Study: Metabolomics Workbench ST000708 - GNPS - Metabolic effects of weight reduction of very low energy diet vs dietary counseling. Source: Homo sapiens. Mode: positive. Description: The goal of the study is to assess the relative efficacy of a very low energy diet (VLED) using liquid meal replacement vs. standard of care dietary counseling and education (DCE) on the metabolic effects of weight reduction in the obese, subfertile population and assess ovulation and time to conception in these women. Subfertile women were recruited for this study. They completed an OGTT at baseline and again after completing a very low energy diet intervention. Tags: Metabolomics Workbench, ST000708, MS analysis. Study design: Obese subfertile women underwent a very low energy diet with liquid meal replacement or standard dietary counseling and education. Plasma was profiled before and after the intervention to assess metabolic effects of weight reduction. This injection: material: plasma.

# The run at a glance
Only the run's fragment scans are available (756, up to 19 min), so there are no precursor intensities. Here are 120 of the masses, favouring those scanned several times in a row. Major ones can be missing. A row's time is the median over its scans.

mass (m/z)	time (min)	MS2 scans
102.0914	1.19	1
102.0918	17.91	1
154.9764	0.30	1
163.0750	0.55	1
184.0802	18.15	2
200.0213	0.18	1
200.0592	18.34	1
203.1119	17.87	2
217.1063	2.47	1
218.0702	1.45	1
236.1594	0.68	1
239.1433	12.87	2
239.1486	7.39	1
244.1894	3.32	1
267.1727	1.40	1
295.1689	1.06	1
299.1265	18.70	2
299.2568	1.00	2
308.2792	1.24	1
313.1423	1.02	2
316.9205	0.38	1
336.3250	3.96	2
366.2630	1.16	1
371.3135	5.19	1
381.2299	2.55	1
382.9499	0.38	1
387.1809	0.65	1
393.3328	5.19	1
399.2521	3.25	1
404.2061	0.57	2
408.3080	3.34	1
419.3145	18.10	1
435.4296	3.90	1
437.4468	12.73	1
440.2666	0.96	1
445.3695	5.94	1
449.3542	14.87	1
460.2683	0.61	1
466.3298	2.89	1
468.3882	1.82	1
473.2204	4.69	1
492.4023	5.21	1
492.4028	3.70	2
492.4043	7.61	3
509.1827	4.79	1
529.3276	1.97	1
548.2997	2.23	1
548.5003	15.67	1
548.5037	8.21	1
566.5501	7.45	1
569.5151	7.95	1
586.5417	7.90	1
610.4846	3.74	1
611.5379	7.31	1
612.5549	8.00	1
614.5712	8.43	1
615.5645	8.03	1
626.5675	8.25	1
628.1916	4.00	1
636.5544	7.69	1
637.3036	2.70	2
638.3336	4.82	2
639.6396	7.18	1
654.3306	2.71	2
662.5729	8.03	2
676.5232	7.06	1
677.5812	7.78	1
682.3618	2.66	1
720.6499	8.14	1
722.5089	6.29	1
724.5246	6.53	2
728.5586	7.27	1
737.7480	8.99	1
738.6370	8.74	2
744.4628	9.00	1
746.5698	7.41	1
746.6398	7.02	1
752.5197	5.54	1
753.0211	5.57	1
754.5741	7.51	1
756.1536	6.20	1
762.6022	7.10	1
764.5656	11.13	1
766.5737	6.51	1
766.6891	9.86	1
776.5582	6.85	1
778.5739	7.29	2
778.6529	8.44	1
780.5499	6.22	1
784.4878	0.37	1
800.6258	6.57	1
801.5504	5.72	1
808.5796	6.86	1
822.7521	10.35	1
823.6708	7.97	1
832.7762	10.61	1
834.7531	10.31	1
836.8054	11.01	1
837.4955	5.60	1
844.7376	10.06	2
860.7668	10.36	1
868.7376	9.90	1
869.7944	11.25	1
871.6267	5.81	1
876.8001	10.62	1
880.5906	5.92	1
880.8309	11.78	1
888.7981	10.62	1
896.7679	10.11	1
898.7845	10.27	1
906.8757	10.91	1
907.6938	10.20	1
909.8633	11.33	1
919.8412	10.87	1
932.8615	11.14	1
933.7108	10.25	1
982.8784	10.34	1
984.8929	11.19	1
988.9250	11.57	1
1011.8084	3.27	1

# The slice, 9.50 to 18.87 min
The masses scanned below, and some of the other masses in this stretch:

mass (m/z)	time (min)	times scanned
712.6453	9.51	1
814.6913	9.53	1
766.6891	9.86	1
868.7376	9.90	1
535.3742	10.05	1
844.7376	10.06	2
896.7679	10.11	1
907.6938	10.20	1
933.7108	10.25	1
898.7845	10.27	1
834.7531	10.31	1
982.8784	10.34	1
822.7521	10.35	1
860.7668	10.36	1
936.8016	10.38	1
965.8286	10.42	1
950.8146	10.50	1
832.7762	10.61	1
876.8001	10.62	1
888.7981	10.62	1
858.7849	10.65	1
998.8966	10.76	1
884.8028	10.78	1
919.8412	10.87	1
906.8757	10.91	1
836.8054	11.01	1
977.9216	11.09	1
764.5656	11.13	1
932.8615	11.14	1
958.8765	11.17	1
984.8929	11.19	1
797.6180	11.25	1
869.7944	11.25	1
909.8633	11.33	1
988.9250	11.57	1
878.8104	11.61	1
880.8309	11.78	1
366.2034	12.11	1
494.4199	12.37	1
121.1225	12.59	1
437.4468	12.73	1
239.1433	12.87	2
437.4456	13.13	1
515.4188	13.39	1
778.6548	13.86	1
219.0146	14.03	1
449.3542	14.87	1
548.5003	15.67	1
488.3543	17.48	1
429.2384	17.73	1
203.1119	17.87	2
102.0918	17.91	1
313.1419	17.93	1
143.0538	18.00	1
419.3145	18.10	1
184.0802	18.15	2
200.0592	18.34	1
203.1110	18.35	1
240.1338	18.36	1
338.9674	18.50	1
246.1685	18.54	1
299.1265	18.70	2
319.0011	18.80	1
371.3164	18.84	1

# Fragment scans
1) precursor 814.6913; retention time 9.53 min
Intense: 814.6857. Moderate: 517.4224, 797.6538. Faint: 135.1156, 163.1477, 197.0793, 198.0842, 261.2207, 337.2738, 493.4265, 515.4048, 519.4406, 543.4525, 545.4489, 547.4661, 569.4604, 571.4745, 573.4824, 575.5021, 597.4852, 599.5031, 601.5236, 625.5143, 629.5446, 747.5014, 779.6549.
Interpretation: The ion is C51H92NO6+. (p = 0.97). Likely class: Glycerolipids.
Annotated peaks:
- 814.6857: C51H92NO6+ precursor
- 779.6549: C51H87O5+
- 629.5446: C41H73O4+
- 625.5143: C41H69O4+
- 599.5031: C39H67O4+
- 597.4852: C39H65O4+
- 575.5021: C37H67O4+
- 573.4824: C37H65O4+
- 519.4406: C33H59O4+
- 517.4224: C33H57O4+
- 515.4048: C33H55O4+
- 337.2738: C21H37O3+
- 261.2207: C18H29O+
- 197.0793: C10H13O4+

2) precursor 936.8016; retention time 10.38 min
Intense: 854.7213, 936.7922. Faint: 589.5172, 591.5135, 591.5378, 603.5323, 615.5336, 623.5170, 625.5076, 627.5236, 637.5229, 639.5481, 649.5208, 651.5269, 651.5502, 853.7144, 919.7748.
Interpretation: The ion is C60H106NO6+. (p = 0.95).
Annotated peaks:
- 936.7922: C60H106NO6+ precursor
- 919.7748: C60H103O6+
- 854.7213: C54H96NO6+
- 615.5336: C40H71O4+
- 589.5172: C38H69O4+

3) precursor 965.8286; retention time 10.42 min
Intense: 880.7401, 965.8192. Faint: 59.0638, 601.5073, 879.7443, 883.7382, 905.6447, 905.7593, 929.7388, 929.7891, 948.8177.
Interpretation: Tentative composition C61H109N2O6+. This ion alone may not settle the call. (p = 0.89).
Annotated peaks:
- 965.8192: C61H109N2O6+ precursor
- 880.7401: C56H98NO6+

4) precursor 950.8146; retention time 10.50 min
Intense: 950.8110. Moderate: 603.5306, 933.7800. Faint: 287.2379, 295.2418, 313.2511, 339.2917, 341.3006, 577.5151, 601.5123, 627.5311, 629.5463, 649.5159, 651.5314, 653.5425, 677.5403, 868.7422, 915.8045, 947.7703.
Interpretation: The ion is C61H108NO6+. (p = 0.92). Likely class: Glycerolipids.
Annotated peaks:
- 950.8110: C61H108NO6+ precursor
- 651.5314: C43H71O4+
- 649.5159: C43H69O4+
- 629.5463: C41H73O4+
- 627.5311: C41H71O4+
- 603.5306: C39H71O4+
- 577.5151: C37H69O4+
- 313.2511: C22H33O+
- 295.2418: C22H31+

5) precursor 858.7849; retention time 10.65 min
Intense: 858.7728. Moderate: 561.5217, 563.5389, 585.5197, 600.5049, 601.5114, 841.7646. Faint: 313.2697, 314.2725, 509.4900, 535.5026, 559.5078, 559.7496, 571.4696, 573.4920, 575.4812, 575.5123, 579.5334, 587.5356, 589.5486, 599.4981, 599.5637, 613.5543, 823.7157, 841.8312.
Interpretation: Tentative composition C55H104NO5+.
Annotated peaks:
- 841.7646: C55H101O5+
- 613.5543: C41H73O3+
- 587.5356: C39H71O3+
- 585.5197: C39H69O3+
- 579.5334: C37H71O4+
- 563.5389: C37H71O3+
- 561.5217: C37H69O3+
- 559.5078: C37H67O3+
- 509.4900: C33H65O3+

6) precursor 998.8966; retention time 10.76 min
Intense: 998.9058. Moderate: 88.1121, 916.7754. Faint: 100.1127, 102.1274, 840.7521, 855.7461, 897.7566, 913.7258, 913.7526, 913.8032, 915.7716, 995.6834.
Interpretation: Fragments with one fitting formula: 100.1127 C6H14N+, 88.1121 C5H14N+. Formula: undetermined. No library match.

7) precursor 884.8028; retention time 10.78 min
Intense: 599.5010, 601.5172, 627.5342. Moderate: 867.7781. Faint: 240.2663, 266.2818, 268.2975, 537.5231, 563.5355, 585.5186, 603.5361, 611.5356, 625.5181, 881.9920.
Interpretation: C57H106NO5+; most likely C57H102O5 as [M+NH4]+. No structure assigned. (p = 0.95). Likely class: Glycerolipids.
Annotated peaks:
- 867.7781: C57H103O5+
- 627.5342: C41H71O4+
- 611.5356: C41H71O3+
- 601.5172: C39H69O4+
- 599.5010: C39H67O4+
- 563.5355: C37H71O3+
- 537.5231: C35H69O3+

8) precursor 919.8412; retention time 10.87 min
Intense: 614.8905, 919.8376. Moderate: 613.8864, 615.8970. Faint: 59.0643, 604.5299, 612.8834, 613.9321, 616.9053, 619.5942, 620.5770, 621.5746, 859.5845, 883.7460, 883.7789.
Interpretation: The ion is C57H111N2O6+. This ion alone may not settle the call.

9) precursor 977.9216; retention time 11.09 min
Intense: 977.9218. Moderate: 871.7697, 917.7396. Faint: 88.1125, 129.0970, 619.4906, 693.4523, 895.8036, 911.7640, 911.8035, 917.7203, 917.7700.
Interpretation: Tentative composition C62H122NO6+. What was isolated is the M+1 isotope of that ion.

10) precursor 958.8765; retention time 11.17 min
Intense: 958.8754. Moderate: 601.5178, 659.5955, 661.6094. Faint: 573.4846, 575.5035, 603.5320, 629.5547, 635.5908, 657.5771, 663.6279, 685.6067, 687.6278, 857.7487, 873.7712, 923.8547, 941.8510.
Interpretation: The ion is C61H116NO6+. (p = 1.00). Likely class: Glycerolipids.
Annotated peaks:
- 958.8754: C61H116NO6+ precursor
- 941.8510: C61H113O6+
- 873.7712: C55H103NO6+•
- 687.6278: C45H83O4+
- 685.6067: C45H81O4+
- 663.6279: C43H83O4+
- 661.6094: C43H81O4+
- 659.5955: C43H79O4+
- 657.5771: C43H77O4+
- 603.5320: C39H71O4+
- 601.5178: C39H69O4+
- 575.5035: C37H67O4+
- 573.4846: C37H65O4+

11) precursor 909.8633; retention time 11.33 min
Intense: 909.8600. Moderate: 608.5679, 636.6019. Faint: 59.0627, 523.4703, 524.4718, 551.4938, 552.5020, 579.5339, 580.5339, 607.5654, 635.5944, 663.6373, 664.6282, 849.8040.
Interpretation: Tentative composition C57H114NO6+.

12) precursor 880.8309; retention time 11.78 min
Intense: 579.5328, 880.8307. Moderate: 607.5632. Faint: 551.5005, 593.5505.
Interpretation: C55H110NO6+; most likely C55H106O6 as [M+NH4]+. No structure assigned. (p = 1.00). Likely class: Glycerolipids.
Annotated peaks:
- 880.8307: C55H110NO6+ precursor
- 607.5632: C39H75O4+
- 579.5328: C37H71O4+

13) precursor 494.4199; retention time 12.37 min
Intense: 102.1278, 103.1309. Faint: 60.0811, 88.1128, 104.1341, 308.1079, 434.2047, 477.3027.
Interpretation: Fragments with one fitting formula: 102.1278 C6H16N+, 88.1128 C5H14N+. Formula: undetermined. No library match.

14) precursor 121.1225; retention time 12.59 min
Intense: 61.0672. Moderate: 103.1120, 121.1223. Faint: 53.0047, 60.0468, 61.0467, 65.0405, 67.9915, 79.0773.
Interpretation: Tentative composition C6H17O2+. Some main peaks are unassigned, so the spectrum may be mixed.

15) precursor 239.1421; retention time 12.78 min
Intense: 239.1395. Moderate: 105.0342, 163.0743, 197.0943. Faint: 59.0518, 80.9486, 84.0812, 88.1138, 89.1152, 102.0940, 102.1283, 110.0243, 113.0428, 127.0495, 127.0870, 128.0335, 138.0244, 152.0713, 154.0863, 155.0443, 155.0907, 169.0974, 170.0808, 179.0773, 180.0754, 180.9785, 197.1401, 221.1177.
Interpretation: Neutral losses: C3H6 to 197.0943. Fragments with one fitting formula: 102.1283 C6H16N+. Formula: undetermined. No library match.

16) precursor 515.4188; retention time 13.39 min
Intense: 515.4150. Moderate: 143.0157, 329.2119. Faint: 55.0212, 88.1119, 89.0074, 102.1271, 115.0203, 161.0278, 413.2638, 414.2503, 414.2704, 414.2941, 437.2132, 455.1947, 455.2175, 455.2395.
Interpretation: Fragments with one fitting formula: 102.1271 C6H16N+, 88.1119 C5H14N+. Formula: undetermined. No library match.

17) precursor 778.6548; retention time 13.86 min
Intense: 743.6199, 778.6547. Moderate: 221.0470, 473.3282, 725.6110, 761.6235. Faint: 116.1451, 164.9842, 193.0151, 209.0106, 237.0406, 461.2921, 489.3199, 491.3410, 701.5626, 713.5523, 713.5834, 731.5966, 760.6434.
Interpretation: Tentative composition C47H88NO7+. The call may need more than this one scan. (p = 0.51).
Annotated peaks:
- 778.6547: C47H88NO7+ precursor
- 761.6235: C47H85O7+
- 743.6199: C47H83O6+

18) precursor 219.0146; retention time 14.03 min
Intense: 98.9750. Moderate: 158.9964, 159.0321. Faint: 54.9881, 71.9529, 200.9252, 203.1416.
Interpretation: Probably not a sample metabolite as such: calcium adduct ion, CaC4H9N3O5+. (p = 0.62)

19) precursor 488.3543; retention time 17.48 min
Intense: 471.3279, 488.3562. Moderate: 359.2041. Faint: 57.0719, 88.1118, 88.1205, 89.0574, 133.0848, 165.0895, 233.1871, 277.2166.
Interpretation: Tentatively CC(C)(C)CC(C)(C)c1ccc(OCCOCCOCCOCCOCCOCCO)cc1 or a related isomer (C26H46O7, [M+NH4]+). (p = 0.53). Likely class: Benzene and substituted derivatives.
Annotated peaks:
- 488.3562: C26H50NO7+ precursor
- 471.3279: C26H47O7+
- 359.2041: C18H31O7+
Ranked candidates for C26H46O7 [M+NH4]+:
- CC(C)(C)CC(C)(C)c1ccc(OCCOCCOCCOCCOCCOCCO)cc1 (45%)
- not listed (55%)

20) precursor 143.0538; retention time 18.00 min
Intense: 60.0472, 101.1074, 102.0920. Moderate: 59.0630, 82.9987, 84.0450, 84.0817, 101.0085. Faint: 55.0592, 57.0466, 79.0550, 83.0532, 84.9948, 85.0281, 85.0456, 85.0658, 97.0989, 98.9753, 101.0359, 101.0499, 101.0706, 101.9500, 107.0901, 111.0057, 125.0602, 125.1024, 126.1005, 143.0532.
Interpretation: Formula: undetermined. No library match.

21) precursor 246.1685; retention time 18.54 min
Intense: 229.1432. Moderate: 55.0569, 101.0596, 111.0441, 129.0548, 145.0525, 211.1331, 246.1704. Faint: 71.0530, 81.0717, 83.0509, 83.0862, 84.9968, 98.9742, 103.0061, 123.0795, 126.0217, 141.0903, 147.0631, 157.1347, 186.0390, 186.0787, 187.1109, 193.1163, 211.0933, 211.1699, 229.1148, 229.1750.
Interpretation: C12H24NO4+; most likely C12H20O4 as [M+NH4]+. No structure assigned. (p = 0.93).
Annotated peaks:
- 246.1704: C12H24NO4+ precursor
- 229.1432: C12H21O4+
- 211.1331: C12H19O3+
- 141.0903: C8H13O2+
- 129.0548: C6H9O3+
- 111.0441: C6H7O2+
- 101.0596: C5H9O2+
- 83.0862: C6H11+
Ranked candidates for C12H20O4 [M+NH4]+:
- 1,8-dioxacyclotetradecane-2,7-dione, O=C1CCCCC(=O)OCCCCCCO1 (25%)
- C=CCCCCOC(=O)CCCCC(=O)O (in silico) (5%)
- 2-methyl-1,7-dioxacyclotridecane-8,13-dione, CC1CCCCOC(=O)CCCCC(=O)O1 (4%)
- 3-methyl-1,7-dioxacyclotridecane-8,13-dione, CC1CCCOC(=O)CCCCC(=O)OC1 (4%)
- not listed (62%)

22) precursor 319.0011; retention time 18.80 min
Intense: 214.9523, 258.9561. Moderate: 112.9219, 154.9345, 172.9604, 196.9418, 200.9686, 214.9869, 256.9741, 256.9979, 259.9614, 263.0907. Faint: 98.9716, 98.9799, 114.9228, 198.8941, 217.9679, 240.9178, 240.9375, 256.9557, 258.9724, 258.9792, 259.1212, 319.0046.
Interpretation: Reads as inorganic or metal-containing ion. (p = 0.65)

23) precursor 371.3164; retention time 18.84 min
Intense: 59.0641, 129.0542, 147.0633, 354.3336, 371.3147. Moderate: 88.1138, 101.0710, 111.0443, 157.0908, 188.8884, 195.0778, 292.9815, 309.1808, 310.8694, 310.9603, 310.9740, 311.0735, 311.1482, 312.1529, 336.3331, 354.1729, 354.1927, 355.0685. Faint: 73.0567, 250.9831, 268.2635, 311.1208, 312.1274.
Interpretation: Tentative composition C22H43O4+. Some main peaks are unassigned, so the spectrum may be mixed.

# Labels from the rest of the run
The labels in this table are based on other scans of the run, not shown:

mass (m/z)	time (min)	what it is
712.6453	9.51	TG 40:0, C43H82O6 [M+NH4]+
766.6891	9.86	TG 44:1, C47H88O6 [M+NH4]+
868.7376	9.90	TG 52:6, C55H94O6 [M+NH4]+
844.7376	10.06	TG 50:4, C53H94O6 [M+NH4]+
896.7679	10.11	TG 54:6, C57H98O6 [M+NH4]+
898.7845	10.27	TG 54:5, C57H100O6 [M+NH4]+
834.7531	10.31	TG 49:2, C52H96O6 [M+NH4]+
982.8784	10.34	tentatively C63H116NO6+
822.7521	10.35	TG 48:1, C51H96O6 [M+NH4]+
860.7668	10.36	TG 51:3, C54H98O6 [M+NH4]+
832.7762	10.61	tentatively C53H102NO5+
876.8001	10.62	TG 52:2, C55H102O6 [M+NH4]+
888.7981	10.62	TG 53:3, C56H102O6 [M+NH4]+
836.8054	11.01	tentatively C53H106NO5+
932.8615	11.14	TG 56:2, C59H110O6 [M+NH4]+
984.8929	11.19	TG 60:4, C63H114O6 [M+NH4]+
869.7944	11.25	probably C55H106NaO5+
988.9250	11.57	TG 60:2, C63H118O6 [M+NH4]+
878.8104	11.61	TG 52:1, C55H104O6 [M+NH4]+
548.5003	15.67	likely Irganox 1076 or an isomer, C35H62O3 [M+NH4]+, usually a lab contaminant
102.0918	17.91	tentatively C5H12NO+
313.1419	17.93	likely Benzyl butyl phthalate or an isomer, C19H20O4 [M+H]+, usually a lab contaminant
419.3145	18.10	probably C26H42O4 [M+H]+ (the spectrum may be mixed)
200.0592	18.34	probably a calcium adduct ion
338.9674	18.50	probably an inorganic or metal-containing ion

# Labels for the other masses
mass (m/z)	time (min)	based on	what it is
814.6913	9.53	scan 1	C51H92NO6+
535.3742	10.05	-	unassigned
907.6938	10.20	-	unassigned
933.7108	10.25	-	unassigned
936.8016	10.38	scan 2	C60H106NO6+
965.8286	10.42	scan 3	tentatively C61H109N2O6+
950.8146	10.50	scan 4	C61H108NO6+
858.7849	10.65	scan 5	tentatively C55H104NO5+
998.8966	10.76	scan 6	unassigned
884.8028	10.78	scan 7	probably C57H102O5 [M+NH4]+
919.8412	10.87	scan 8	probably C57H111N2O6+
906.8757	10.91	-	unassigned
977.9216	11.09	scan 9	perhaps an isotope peak of C62H122NO6+
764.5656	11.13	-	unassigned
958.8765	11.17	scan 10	C61H116NO6+
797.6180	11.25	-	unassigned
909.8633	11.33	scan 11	perhaps an isotope peak of C57H114NO6+
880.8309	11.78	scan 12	probably C55H106O6 [M+NH4]+
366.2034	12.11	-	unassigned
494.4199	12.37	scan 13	unassigned
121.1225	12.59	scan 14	tentatively C6H17O2+ (the spectrum may be mixed)
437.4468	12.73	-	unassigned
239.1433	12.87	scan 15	unassigned
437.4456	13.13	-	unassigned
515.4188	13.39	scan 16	unassigned
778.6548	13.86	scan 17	tentatively C47H88NO7+
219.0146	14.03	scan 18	probably a calcium adduct ion
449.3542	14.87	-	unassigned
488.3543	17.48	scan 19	tentatively CC(C)(C)CC(C)(C)c1ccc(OCCOCCOCCOCCOCCOCCO)cc1 or an isomer, C26H46O7 [M+NH4]+, usually a lab contaminant
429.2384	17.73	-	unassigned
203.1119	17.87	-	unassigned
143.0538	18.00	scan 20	unassigned
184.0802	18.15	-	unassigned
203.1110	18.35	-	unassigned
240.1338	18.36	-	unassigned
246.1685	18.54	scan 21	probably C12H20O4 [M+NH4]+
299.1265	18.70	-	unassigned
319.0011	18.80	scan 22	probably an inorganic or metal-containing ion
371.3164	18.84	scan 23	tentatively C22H43O4+ (the spectrum may be mixed)